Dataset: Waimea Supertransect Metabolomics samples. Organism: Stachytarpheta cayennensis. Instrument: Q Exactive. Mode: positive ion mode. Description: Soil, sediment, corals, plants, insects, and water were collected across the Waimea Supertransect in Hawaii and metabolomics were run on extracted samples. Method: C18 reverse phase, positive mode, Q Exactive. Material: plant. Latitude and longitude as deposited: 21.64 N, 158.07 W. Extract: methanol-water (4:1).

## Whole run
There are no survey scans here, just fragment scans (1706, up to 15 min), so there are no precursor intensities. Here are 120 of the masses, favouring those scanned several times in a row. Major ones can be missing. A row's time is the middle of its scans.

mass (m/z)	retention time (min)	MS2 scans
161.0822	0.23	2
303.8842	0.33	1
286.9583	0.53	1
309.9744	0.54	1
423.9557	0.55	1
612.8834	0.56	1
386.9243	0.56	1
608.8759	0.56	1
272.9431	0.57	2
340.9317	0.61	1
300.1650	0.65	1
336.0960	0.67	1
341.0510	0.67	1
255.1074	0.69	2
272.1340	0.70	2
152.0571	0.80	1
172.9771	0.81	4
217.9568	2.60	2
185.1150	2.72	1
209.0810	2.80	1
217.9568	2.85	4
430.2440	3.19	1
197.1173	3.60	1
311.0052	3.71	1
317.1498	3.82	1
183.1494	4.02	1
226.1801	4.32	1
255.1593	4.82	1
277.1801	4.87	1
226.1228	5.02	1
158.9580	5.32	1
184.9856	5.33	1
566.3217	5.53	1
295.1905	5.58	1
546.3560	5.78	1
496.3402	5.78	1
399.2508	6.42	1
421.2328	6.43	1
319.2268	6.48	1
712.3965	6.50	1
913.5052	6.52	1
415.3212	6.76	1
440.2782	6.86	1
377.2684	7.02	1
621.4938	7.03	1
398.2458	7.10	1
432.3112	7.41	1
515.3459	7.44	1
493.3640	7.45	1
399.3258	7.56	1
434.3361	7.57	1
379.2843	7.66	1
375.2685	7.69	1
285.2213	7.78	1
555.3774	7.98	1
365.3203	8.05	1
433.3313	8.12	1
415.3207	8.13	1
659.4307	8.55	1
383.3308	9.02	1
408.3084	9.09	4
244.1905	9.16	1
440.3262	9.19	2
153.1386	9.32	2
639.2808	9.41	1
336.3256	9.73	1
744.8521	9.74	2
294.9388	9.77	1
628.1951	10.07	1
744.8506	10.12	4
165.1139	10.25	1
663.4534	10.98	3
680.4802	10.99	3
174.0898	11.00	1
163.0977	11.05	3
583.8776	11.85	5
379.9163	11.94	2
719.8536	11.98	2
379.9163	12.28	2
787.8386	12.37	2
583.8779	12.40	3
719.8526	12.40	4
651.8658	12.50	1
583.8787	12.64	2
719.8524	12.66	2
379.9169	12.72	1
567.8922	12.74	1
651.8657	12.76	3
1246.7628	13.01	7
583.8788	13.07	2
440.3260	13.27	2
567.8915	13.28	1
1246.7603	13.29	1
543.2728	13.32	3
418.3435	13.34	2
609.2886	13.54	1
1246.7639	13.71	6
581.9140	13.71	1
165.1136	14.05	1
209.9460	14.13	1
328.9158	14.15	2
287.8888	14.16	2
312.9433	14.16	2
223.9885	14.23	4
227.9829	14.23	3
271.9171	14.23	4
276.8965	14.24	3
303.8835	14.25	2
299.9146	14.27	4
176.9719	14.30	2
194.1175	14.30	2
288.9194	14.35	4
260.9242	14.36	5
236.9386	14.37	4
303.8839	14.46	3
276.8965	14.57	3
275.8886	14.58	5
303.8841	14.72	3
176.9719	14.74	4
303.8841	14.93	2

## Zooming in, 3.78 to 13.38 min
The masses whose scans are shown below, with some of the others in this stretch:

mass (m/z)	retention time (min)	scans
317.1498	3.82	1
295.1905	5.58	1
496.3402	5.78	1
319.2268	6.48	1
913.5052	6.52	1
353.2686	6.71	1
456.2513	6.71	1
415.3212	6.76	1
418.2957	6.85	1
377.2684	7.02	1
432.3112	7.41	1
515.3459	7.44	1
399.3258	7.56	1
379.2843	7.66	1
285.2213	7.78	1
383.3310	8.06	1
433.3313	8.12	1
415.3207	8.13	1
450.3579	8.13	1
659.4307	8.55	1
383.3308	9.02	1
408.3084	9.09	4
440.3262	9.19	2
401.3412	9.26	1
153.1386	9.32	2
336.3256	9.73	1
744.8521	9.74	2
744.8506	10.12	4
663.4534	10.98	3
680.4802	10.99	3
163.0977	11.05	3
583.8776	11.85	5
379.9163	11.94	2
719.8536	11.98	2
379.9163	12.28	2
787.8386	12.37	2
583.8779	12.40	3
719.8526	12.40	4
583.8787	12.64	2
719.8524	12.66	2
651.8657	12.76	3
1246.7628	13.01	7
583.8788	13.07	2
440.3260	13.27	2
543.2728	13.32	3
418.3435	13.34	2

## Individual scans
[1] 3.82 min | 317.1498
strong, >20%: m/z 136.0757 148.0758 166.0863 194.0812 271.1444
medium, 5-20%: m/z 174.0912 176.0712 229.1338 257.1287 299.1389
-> Likely formula C17H20N2O4 ([M+H]+, ion C17H21N2O4+). (p = 0.85).
Peaks:
- 136.0757: C8H10NO+
- 148.0758: C9H10NO+
- 166.0863: C9H12NO2+
- 174.0912: C11H12NO+
- 176.0712: C10H10NO2+
- 194.0812: C10H12NO3+
- 229.1338: C14H17N2O+ (C3H4O3 lost)
- 257.1287: C15H17N2O2+ (C2H4O2 lost)
- 271.1444: C16H19N2O2+ (CH2O2 lost)
- 299.1389: C17H19N2O3+ (H2O lost)
Candidates for C17H20N2O4 [M+H]+, with the chance of each:
- Cc1c(C=O)[nH]c(Cc2[nH]c(C=O)c(C)c2CCC(=O)O)c1C (in silico): 13%
- Cc1c(C=O)[nH]c(Cc2[nH]c(C=O)c(CCC(=O)O)c2C)c1C (in silico): 3%
- other: 84%

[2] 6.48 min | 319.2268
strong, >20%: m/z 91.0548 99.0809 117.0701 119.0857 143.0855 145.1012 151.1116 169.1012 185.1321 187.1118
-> Ion formula C20H31O3+; adduct and structure open. (p = 1.00).
Peaks:
- 91.0548: C7H7+
- 99.0809: C6H11O+
- 117.0701: C9H9+
- 119.0857: C9H11+
- 143.0855: C11H11+
- 145.1012: C11H13+
- 151.1116: C10H15O+
- 169.1012: C13H13+
- 185.1321: C14H17+
- 187.1118: C13H15O+

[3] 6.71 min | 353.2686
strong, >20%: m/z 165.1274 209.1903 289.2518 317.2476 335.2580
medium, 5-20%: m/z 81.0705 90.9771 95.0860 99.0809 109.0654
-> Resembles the [M+H]+ spectrum of FA 18:2;O (m/z 297.2424); the precursor differs by +C3H4O. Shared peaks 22, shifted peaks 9. So [M+H]+ of C21H36O4. The scaffold is a hypothesis.
Peaks:
- 81.0705: C6H9+
- 95.0860: C7H11+
- 99.0809: C6H11O+
- 165.1274: C11H17O+
- 317.2476: C21H33O2+ (2 H2O lost)
- 335.2580: C21H35O3+ (H2O lost)

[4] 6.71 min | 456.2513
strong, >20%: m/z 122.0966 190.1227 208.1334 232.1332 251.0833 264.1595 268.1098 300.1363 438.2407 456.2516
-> Level 4: C23H38NO6P | [M+H]+.
Peaks:
- 122.0966: C8H12N+
- 190.1227: C12H16NO+
- 208.1334: C12H18NO2+
- 232.1332: C14H18NO2+
- 251.0833: C13H16O3P+
- 264.1595: C15H22NO3+
- 268.1098: C13H19NO3P+
- 300.1363: C14H23NO4P+
- 438.2407: C23H37NO5P+ (H2O lost)
- 456.2516: C23H39NO6P+ (precursor)

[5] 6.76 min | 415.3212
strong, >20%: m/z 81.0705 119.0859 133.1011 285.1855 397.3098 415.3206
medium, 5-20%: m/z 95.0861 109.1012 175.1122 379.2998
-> Ion formula C27H43O3+; adduct and structure open. (p = 1.00).
Peaks:
- 81.0705: C6H9+
- 95.0861: C7H11+
- 109.1012: C8H13+
- 119.0859: C9H11+
- 133.1011: C10H13+
- 175.1122: C12H15O+
- 285.1855: C19H25O2+
- 379.2998: C27H39O+ (2 H2O lost)
- 397.3098: C27H41O2+ (H2O lost)
- 415.3206: C27H43O3+ (precursor)
Candidates for C27H42O3 [M+H]+, with the chance of each:
- 3beta-hydroxycholest-5-en-7-one-26-al, CC(C=O)CCCC(C)C1CCC2C3C(=O)C=C4CC(O)CCC4(C)C3CCC12C: 18%
- other: 82%

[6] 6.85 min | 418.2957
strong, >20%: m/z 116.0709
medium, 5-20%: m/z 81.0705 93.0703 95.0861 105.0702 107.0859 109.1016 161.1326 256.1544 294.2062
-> Ion formula C25H40NO4+; adduct and structure open. (p = 0.99).
Peaks:
- 81.0705: C6H9+
- 93.0703: C7H9+
- 95.0861: C7H11+
- 105.0702: C8H9+
- 107.0859: C8H11+
- 109.1016: C8H13+
- 116.0709: C5H10NO2+
- 161.1326: C12H17+
- 256.1544: C13H22NO4+
- 294.2062: C17H28NO3+

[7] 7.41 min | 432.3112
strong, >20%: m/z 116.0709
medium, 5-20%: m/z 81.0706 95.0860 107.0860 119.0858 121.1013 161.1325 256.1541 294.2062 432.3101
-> Ion formula C26H42NO4+; adduct and structure open. (p = 0.99).
Peaks:
- 81.0706: C6H9+
- 95.0860: C7H11+
- 107.0860: C8H11+
- 116.0709: C5H10NO2+
- 119.0858: C9H11+
- 121.1013: C9H13+
- 161.1325: C12H17+
- 256.1541: C13H22NO4+
- 294.2062: C17H28NO3+
- 432.3101: C26H42NO4+ (precursor)

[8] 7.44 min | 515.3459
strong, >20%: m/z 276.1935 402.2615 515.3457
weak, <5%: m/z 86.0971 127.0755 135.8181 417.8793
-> Ion formula C28H48N2NaO5+; adduct and structure open. (p = 0.95). Likely class: Carboxylic acids and derivatives. This ion alone may not settle the call.
Peaks:
- 276.1935: C15H27NNaO2+
- 402.2615: C22H37NNaO4+
- 515.3457: C28H48N2NaO5+ (precursor)

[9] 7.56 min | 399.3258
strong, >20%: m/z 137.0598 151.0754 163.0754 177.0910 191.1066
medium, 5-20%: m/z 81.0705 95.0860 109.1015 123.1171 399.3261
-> Ion formula C27H43O2+; adduct and structure open. (p = 0.99).
Peaks:
- 81.0705: C6H9+
- 95.0860: C7H11+
- 109.1015: C8H13+
- 123.1171: C9H15+
- 137.0598: C8H9O2+
- 151.0754: C9H11O2+
- 163.0754: C10H11O2+
- 177.0910: C11H13O2+
- 191.1066: C12H15O2+
- 399.3261: C27H43O2+ (precursor)

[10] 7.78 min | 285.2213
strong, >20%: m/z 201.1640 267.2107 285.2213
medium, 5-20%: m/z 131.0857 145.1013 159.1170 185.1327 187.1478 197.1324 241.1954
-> Ion formula C20H29O+; adduct and structure open. (p = 1.00).
Peaks:
- 131.0857: C10H11+
- 145.1013: C11H13+
- 159.1170: C12H15+
- 185.1327: C14H17+
- 187.1478: C14H19+ (C6H10O lost)
- 197.1324: C15H17+ (C5H12O lost)
- 201.1640: C15H21+ (C5H8O lost)
- 241.1954: C18H25+ (C2H4O lost)
- 267.2107: C20H27+ (H2O lost)
- 285.2213: C20H29O+ (precursor)

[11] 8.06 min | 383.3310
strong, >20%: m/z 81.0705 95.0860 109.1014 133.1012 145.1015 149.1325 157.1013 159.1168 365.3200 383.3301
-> Ion formula C27H43O+; adduct and structure open. (p = 1.00).
Peaks:
- 81.0705: C6H9+
- 95.0860: C7H11+
- 109.1014: C8H13+
- 133.1012: C10H13+
- 145.1015: C11H13+
- 149.1325: C11H17+
- 157.1013: C12H13+
- 159.1168: C12H15+
- 365.3200: C27H41+ (H2O lost)
- 383.3301: C27H43O+ (precursor)

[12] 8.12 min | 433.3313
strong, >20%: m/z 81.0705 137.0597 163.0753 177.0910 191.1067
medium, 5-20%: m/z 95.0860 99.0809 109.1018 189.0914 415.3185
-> Ion formula C27H45O4+; adduct and structure open. (p = 1.00).
Peaks:
- 81.0705: C6H9+
- 95.0860: C7H11+
- 99.0809: C6H11O+
- 109.1018: C8H13+
- 137.0597: C8H9O2+
- 163.0753: C10H11O2+
- 177.0910: C11H13O2+
- 189.0914: C12H13O2+
- 191.1067: C12H15O2+

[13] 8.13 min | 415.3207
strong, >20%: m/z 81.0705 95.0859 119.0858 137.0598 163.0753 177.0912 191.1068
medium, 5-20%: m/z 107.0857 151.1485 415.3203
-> Ion formula C27H43O3+; adduct and structure open. (p = 1.00).
Peaks:
- 81.0705: C6H9+
- 95.0859: C7H11+
- 107.0857: C8H11+
- 119.0858: C9H11+
- 137.0598: C8H9O2+
- 151.1485: C11H19+
- 163.0753: C10H11O2+
- 177.0912: C11H13O2+
- 191.1068: C12H15O2+
- 415.3203: C27H43O3+ (precursor)

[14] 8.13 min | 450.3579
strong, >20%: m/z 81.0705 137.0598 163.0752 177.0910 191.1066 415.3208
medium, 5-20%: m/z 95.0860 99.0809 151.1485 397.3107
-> [M+NH4]+ of C27H44O4; a weak lead is Cc1cc(O)cc2c1OC(C)(CCCC(C)CCCC(C)CCCC(C)C(=O)O)CC2 or something close to it. (p = 0.52).
Peaks:
- 81.0705: C6H9+
- 95.0860: C7H11+
- 99.0809: C6H11O+
- 137.0598: C8H9O2+
- 151.1485: C11H19+
- 163.0752: C10H11O2+
- 177.0910: C11H13O2+
- 191.1066: C12H15O2+
- 397.3107: C27H41O2+ (2 H2O + NH3 lost)
- 415.3208: C27H43O3+ (H2O + NH3 lost)
Candidates for C27H44O4 [M+NH4]+, with the chance of each:
- Cc1cc(O)cc2c1OC(C)(CCCC(C)CCCC(C)CCCC(C)C(=O)O)CC2: 40%
- other: 60%

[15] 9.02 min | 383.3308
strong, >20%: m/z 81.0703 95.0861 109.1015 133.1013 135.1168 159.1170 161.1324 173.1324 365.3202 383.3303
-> Ion formula C27H43O+; adduct and structure open. (p = 1.00). Likely class: Steroids and steroid derivatives.
Peaks:
- 81.0703: C6H9+
- 95.0861: C7H11+
- 109.1015: C8H13+
- 133.1013: C10H13+
- 135.1168: C10H15+
- 159.1170: C12H15+
- 161.1324: C12H17+
- 173.1324: C13H17+
- 365.3202: C27H41+ (H2O lost)
- 383.3303: C27H43O+ (precursor)

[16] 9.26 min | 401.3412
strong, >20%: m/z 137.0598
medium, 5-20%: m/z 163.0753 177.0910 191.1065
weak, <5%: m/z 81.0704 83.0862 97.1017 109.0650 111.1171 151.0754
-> Ion formula C27H45O2+; adduct and structure open. (p = 0.99).
Peaks:
- 137.0598: C8H9O2+
- 151.0754: C9H11O2+
- 163.0753: C10H11O2+
- 177.0910: C11H13O2+
- 191.1065: C12H15O2+

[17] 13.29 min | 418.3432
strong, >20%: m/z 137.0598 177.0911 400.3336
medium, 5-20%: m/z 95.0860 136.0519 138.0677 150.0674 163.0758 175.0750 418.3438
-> Formula only (level 4): C25H43N3O2, [M+H]+.
Peaks:
- 95.0860: C7H11+
- 137.0598: C8H9O2+
- 138.0677: C8H10O2+•
- 150.0674: C7H8N3O+
- 163.0758: C10H11O2+
- 175.0750: C11H11O2+
- 177.0911: C11H13O2+
- 400.3336: C25H42N3O+ (H2O lost)
- 418.3438: C25H44N3O2+ (precursor)

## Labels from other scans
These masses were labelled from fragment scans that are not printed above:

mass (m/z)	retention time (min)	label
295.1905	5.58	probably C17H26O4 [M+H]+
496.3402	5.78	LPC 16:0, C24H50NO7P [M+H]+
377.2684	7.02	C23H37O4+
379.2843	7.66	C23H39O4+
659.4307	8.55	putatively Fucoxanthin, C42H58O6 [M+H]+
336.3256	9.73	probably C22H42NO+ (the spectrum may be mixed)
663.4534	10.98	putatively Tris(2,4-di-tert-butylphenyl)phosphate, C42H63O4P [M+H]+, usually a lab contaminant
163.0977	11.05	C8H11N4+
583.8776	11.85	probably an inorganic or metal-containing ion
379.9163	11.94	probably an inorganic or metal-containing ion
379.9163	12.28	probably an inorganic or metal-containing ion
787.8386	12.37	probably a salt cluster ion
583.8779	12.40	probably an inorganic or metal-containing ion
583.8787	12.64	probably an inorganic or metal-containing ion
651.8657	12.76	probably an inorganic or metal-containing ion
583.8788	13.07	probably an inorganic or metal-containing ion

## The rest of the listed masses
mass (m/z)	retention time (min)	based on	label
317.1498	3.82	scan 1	probably C17H20N2O4 [M+H]+
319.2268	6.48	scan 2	C20H31O3+
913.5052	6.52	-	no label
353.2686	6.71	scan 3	probably C21H36O4 [M+H]+
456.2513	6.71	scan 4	probably C23H38NO6P [M+H]+
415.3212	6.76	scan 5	C27H43O3+
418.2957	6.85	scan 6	C25H40NO4+
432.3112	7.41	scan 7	C26H42NO4+
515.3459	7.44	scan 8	probably C28H48N2NaO5+
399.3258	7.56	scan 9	C27H43O2+
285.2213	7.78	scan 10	C20H29O+
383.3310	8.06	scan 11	C27H43O+
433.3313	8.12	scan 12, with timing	probably [M+H]+ of the molecule that gives 450.3579 (C27H44O4)
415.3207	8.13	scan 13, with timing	probably [M+H-H2O]+ of the molecule that gives 450.3579 (C27H44O4)
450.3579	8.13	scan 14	tentatively Cc1cc(O)cc2c1OC(C)(CCCC(C)CCCC(C)CCCC(C)C(=O)O)CC2 or an isomer, C27H44O4 [M+NH4]+
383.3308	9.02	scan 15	C27H43O+
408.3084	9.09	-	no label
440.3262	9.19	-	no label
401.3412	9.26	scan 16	C27H45O2+
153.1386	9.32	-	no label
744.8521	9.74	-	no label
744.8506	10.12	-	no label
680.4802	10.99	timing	probably [M+NH4]+ of the molecule that gives 663.4534 (putatively Tris(2,4-di-tert-butylphenyl)phosphate), usually a lab contaminant
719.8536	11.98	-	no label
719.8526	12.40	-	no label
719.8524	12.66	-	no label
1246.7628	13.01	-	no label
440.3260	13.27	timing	probably [M+Na]+ of the molecule that gives 418.3435 (C25H43N3O2)
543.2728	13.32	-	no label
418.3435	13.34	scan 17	probably C25H43N3O2 [M+H]+

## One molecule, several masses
- At 8.13 min, 3 masses probably come from one molecule, tentatively Cc1cc(O)cc2c1OC(C)(CCCC(C)CCCC(C)CCCC(C)C(=O)O)CC2 or an isomer (C27H44O4): 450.3579 [M+NH4]+, 433.3313 [M+H]+ and 415.3207 [M+H-H2O]+.
- At 10.98 min, 2 masses probably come from one molecule, putatively Tris(2,4-di-tert-butylphenyl)phosphate (C42H63O4P), usually a lab contaminant: 663.4534 [M+H]+ and 680.4802 [M+NH4]+.
- At 13.34 min, 2 masses probably come from one molecule, C25H43N3O2: 418.3435 [M+H]+ and 440.3260 [M+Na]+.